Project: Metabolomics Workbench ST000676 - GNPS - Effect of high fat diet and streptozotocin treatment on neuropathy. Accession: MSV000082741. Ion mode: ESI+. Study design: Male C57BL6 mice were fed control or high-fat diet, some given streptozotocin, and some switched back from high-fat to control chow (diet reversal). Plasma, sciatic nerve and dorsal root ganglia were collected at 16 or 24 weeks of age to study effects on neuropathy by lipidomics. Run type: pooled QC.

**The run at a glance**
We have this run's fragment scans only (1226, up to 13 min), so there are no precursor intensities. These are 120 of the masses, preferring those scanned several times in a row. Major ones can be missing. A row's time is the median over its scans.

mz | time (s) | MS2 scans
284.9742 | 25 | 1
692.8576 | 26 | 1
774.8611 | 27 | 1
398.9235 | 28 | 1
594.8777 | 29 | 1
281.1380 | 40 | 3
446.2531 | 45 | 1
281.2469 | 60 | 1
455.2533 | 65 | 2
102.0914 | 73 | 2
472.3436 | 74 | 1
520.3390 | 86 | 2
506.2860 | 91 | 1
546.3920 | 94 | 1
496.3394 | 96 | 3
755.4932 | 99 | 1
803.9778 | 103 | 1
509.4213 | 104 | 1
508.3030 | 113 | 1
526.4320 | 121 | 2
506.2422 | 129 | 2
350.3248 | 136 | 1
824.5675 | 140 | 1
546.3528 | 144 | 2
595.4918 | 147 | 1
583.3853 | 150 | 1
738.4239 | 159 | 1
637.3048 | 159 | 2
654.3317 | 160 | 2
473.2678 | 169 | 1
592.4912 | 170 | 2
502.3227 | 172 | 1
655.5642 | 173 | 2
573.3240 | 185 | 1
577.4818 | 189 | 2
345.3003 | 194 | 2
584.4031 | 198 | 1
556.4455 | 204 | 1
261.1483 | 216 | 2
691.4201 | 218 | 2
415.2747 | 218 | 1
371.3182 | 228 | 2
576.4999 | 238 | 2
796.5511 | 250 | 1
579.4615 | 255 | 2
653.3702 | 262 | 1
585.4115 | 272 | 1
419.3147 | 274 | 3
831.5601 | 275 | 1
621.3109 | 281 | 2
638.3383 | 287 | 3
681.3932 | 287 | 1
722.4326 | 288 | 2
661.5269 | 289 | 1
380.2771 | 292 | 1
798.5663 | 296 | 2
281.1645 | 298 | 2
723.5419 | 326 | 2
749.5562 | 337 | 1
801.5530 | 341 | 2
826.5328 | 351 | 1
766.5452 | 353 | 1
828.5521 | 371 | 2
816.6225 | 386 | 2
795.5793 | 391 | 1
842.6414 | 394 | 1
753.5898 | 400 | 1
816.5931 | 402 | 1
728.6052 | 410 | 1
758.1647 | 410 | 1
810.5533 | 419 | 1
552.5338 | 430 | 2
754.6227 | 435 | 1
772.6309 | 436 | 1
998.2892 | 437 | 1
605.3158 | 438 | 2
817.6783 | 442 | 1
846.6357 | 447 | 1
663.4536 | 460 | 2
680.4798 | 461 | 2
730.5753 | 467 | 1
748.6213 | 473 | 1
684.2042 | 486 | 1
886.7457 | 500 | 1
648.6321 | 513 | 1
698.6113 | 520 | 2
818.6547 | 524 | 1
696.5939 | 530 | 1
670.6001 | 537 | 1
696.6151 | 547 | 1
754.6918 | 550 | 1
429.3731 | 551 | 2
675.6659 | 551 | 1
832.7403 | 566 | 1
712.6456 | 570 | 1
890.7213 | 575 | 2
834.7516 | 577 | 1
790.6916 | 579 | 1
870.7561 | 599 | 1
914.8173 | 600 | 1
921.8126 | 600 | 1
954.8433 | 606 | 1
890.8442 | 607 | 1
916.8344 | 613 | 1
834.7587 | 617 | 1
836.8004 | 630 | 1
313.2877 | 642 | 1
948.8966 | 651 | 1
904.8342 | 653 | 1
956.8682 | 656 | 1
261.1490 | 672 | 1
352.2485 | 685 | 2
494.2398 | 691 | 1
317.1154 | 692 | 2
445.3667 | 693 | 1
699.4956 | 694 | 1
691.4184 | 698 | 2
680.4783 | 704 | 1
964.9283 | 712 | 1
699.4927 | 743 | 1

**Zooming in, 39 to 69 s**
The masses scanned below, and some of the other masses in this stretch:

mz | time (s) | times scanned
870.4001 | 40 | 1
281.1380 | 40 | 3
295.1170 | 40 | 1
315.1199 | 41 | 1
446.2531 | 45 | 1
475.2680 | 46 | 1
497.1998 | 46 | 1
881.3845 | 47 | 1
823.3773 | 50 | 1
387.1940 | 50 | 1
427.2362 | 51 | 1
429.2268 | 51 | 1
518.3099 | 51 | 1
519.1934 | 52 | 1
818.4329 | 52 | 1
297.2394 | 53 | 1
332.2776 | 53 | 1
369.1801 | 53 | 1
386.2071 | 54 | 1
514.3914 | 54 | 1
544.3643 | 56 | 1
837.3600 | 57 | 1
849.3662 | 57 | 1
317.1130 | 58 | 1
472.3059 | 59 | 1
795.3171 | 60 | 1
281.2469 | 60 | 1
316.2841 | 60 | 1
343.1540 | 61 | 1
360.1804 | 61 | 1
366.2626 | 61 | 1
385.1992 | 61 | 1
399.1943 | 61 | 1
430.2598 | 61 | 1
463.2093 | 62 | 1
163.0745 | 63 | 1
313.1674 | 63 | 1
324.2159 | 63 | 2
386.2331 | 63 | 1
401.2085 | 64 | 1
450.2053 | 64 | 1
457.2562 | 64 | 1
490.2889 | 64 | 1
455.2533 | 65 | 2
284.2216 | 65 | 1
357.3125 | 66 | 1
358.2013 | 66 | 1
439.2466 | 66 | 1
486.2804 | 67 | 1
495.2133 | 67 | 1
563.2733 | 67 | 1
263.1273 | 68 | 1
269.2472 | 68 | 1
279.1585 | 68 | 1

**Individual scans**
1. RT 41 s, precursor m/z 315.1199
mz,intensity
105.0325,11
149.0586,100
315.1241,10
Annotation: Formula candidates: C13H19N2O7+, score 0.22.

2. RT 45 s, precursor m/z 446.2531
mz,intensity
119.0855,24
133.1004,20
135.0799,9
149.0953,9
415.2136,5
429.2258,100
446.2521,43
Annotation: Formula candidates: C25H36NO6+, score 0.59. If right, neutral C25H32O6, [M+NH4]+. Mass differences fit NH3 to 429.2258. Small ions: 119.0855 C9H11+.

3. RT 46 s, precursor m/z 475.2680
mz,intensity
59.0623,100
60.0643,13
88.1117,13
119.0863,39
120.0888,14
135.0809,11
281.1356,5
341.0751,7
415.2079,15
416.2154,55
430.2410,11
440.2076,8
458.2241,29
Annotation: Small ions: 119.0863 C9H11+, 88.1117 C5H14N+.

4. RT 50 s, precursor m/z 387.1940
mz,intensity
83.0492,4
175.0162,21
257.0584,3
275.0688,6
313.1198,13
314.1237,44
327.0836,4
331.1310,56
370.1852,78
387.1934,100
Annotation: Best ion formula, uncertain: C21H27N2O5+. A better scan would help confirm this.

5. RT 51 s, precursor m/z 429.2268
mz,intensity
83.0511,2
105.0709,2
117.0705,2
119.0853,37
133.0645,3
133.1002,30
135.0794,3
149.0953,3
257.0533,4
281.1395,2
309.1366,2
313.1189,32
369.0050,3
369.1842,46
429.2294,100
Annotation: Fragments: 133.1002 C10H13+, 119.0853 C9H11+. Ion C25H33O6+, likely [M+H]+ of C25H32O6; structure open.

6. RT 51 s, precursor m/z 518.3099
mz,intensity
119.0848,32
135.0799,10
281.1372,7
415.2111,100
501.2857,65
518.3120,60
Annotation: Formula candidates: C27H45NNaO7+, score 0.35.

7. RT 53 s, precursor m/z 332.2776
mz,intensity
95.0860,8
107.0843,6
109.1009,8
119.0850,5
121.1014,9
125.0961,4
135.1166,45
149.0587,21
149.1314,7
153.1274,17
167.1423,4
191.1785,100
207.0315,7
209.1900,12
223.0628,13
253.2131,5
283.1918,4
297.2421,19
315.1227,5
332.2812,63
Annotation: Ion C18H38NO4+, likely [M+NH4]+ of C18H34O4; structure open.

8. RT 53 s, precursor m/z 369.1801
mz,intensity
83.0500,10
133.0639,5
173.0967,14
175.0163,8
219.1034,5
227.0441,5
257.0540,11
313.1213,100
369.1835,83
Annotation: Fragments: 257.0540 C13H9N2O4+, 173.0967 C12H13O+, 83.0500 C5H7O+. Best ion formula, uncertain: C21H25N2O4+.

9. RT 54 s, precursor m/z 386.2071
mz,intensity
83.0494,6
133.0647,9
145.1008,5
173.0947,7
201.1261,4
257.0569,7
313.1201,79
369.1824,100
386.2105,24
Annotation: Best ion formula, uncertain: C19H33NO5P+. Confidence 0.57.

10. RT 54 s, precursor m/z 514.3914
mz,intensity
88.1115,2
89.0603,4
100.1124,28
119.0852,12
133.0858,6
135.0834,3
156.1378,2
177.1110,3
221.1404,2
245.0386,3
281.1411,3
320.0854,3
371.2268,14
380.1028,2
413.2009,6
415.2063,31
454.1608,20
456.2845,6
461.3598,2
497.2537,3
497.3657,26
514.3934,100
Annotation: Fragments: 497.3657 C25H53O9+, 371.2268 C16H35O9+, 177.1110 C8H17O4+, 133.0858 C6H13O3+, 119.0852 C9H11+, 89.0603 C4H9O2+. Best ion formula, uncertain: C25H56NO9+. Confidence 0.81.

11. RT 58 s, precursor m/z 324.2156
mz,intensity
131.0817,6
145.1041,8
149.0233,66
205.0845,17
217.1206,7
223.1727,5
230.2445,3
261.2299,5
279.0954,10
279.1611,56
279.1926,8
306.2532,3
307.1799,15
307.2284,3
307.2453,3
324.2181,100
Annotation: Best ion formula, uncertain: C18H30NO4+. A better scan would help confirm this. Confidence 0.88.

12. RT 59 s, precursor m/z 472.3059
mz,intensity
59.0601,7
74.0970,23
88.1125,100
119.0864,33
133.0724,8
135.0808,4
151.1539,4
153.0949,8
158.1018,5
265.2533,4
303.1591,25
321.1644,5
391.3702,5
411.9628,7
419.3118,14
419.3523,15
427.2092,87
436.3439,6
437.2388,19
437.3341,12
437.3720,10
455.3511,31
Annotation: Small ions: 119.0864 C9H11+, 88.1125 C5H14N+, 74.0970 C4H12N+, 59.0601 C2H7N2+.

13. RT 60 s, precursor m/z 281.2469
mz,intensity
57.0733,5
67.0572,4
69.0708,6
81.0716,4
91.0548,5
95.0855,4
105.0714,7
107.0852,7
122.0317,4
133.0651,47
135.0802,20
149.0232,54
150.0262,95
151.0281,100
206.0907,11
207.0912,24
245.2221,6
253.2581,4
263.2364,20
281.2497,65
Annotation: Mass differences fit H2O to 263.2364. Small ions: 107.0852 C8H11+, 69.0708 C5H9+.

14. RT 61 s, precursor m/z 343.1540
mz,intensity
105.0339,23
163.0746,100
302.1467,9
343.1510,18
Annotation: [M+H]+ of C20H22O5; best candidate, uncertain: Di(propylene glycol) dibenzoate, CC(COCC(C)OC(=O)c1ccccc1)OC(=O)c1ccccc1. Confidence 0.69. Likely class: Benzene and substituted derivatives.
Structure candidates for C20H22O5 [M+H]+, most likely first: 69% Di(propylene glycol) dibenzoate, CC(COCC(C)OC(=O)c1ccccc1)OC(=O)c1ccccc1; 9% 2-(2-benzoyloxypropoxy)propyl benzoate, CC(COC(=O)c1ccccc1)OCC(C)OC(=O)c1ccccc1; 8% 3-(3-benzoyloxypropoxy)propyl benzoate, O=C(OCCCOCCCOC(=O)c1ccccc1)c1ccccc1; 8% 2-(1-benzoyloxypropan-2-yloxy)propyl benzoate, CC(COC(=O)c1ccccc1)OC(C)COC(=O)c1ccccc1; 6% not listed

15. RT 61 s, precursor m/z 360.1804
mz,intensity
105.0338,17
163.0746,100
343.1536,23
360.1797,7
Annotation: Elutes with scan 14, and together they fit one molecule, C20H22O5, as [M+H]+ there and [M+NH4]+ here. Peaks explained: 343.1536 C20H23O5+, 163.0746 C10H11O2+, 105.0338 C7H5O+. Tentatively Di(propylene glycol) dibenzoate, CC(COCC(C)OC(=O)c1ccccc1)OC(=O)c1ccccc1 or a related isomer (C20H22O5, [M+NH4]+). Confidence 0.58.
Structure candidates for C20H22O5 [M+NH4]+, most likely first: 40% Di(propylene glycol) dibenzoate, CC(COCC(C)OC(=O)c1ccccc1)OC(=O)c1ccccc1; 8% 3-(3-benzoyloxypropoxy)propyl benzoate, O=C(OCCCOCCCOC(=O)c1ccccc1)c1ccccc1; 4% 2-(2-benzoyloxypropoxy)propyl benzoate, CC(COC(=O)c1ccccc1)OCC(C)OC(=O)c1ccccc1; 3% 2-(1-benzoyloxypropan-2-yloxy)propyl benzoate, CC(COC(=O)c1ccccc1)OC(C)COC(=O)c1ccccc1; 45% not listed

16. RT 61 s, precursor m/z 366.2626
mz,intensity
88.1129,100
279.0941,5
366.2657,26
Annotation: Best ion formula, uncertain: C21H36NO4+. Confidence 0.85.

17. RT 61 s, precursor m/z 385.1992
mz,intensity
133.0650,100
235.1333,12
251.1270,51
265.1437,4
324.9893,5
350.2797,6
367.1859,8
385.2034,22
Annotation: Fragment formulas: 251.1270 C14H19O4+, 133.0650 C9H9O+. Ion C23H29O5+, likely [M+H]+ of C23H28O5; structure open. Confidence 0.84.

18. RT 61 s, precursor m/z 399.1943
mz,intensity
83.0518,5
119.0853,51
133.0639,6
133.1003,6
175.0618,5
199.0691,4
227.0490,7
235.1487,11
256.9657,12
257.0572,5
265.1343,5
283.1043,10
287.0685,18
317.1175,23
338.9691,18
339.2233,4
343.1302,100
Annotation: Mass differences fit C4H8 to 343.1302. Small ions: 119.0853 C9H11+.

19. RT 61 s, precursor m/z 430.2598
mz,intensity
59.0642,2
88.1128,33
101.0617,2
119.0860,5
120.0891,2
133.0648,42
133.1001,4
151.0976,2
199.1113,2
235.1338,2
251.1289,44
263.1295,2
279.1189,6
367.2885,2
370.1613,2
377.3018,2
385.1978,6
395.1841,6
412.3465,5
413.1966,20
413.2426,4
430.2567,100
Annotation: Formula candidates: C25H36NO5+, score 0.48. Small ions: 119.0860 C9H11+, 88.1128 C5H14N+.

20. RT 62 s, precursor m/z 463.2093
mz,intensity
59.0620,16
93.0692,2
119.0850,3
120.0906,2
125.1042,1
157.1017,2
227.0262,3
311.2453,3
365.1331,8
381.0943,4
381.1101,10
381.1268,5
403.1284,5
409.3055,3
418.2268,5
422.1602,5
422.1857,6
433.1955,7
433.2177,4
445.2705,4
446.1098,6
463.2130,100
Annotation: Small ions: 157.1017 C12H13+, 119.0850 C9H11+.

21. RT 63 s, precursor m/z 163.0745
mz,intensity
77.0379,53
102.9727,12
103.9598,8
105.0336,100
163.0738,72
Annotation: Formula candidates: C10H11O2+, score 0.45.

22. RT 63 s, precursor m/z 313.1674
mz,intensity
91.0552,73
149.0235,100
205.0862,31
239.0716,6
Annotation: Formula candidates: C15H26N2O3P+, score 0.46. Small ions: 91.0552 C7H7+. Possible markers: 91.0552 (benzyl or tropylium).

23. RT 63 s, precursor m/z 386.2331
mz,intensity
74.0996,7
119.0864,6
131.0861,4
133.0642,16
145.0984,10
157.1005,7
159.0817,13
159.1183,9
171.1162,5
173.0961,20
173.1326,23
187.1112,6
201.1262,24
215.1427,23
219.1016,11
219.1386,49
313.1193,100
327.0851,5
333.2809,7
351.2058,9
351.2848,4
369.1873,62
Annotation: Small ions: 173.1326 C13H17+, 119.0864 C9H11+.

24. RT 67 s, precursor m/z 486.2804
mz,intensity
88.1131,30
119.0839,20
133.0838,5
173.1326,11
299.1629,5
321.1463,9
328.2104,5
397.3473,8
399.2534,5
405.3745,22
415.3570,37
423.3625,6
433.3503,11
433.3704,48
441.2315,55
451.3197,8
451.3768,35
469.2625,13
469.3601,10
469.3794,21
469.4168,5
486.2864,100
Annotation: Small ions: 173.1326 C13H17+, 88.1131 C5H14N+.

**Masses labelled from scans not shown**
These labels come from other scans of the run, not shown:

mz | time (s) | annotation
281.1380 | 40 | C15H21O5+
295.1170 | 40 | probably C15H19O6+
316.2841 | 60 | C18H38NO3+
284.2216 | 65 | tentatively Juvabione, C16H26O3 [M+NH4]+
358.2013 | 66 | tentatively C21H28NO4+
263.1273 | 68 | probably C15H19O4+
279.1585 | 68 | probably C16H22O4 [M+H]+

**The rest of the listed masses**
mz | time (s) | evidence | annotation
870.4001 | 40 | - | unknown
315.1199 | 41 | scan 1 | unknown
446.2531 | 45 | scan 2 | unknown
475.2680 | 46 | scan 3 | unknown
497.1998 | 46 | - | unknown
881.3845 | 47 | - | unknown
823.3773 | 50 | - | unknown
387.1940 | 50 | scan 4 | tentatively C21H27N2O5+
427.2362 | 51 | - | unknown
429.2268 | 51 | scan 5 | probably C25H32O6 [M+H]+
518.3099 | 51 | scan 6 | unknown
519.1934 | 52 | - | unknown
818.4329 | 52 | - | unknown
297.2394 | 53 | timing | probably [M+H-H2O]+ of the molecule that gives 332.2776 (C18H34O4)
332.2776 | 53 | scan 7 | probably C18H34O4 [M+NH4]+
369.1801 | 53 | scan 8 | tentatively C21H25N2O4+
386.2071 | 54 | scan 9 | tentatively C19H33NO5P+
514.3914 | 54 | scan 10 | tentatively C25H56NO9+
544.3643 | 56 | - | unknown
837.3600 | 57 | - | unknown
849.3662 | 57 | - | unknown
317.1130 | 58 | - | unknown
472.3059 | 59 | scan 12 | unknown
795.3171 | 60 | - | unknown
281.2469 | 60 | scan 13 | unknown
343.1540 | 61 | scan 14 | tentatively Di(propylene glycol) dibenzoate, C20H22O5 [M+H]+, usually a lab contaminant
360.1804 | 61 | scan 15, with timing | probably [M+NH4]+ of the molecule that gives 343.1540 (tentatively Di(propylene glycol) dibenzoate), usually a lab contaminant
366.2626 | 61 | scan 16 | tentatively C21H36NO4+
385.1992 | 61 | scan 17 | probably C23H28O5 [M+H]+
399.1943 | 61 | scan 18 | unknown
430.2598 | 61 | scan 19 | unknown
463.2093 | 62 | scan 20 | unknown
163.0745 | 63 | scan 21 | unknown
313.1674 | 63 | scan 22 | unknown
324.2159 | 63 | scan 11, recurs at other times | tentatively C18H30NO4+ (perhaps background, or a peak's tail)
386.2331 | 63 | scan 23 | unknown
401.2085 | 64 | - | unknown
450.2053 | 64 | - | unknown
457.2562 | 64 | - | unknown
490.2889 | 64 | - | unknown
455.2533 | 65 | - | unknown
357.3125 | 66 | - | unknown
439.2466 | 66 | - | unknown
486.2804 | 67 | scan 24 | unknown
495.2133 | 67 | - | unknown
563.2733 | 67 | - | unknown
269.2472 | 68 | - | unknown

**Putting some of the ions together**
- At 53 s, 2 masses probably come from one molecule, C18H34O4: 332.2776 [M+NH4]+ and 297.2394 [M+H-H2O]+.
- At 61 s, 2 masses probably come from one molecule, tentatively Di(propylene glycol) dibenzoate (C20H22O5), usually a lab contaminant: 343.1540 [M+H]+ and 360.1804 [M+NH4]+.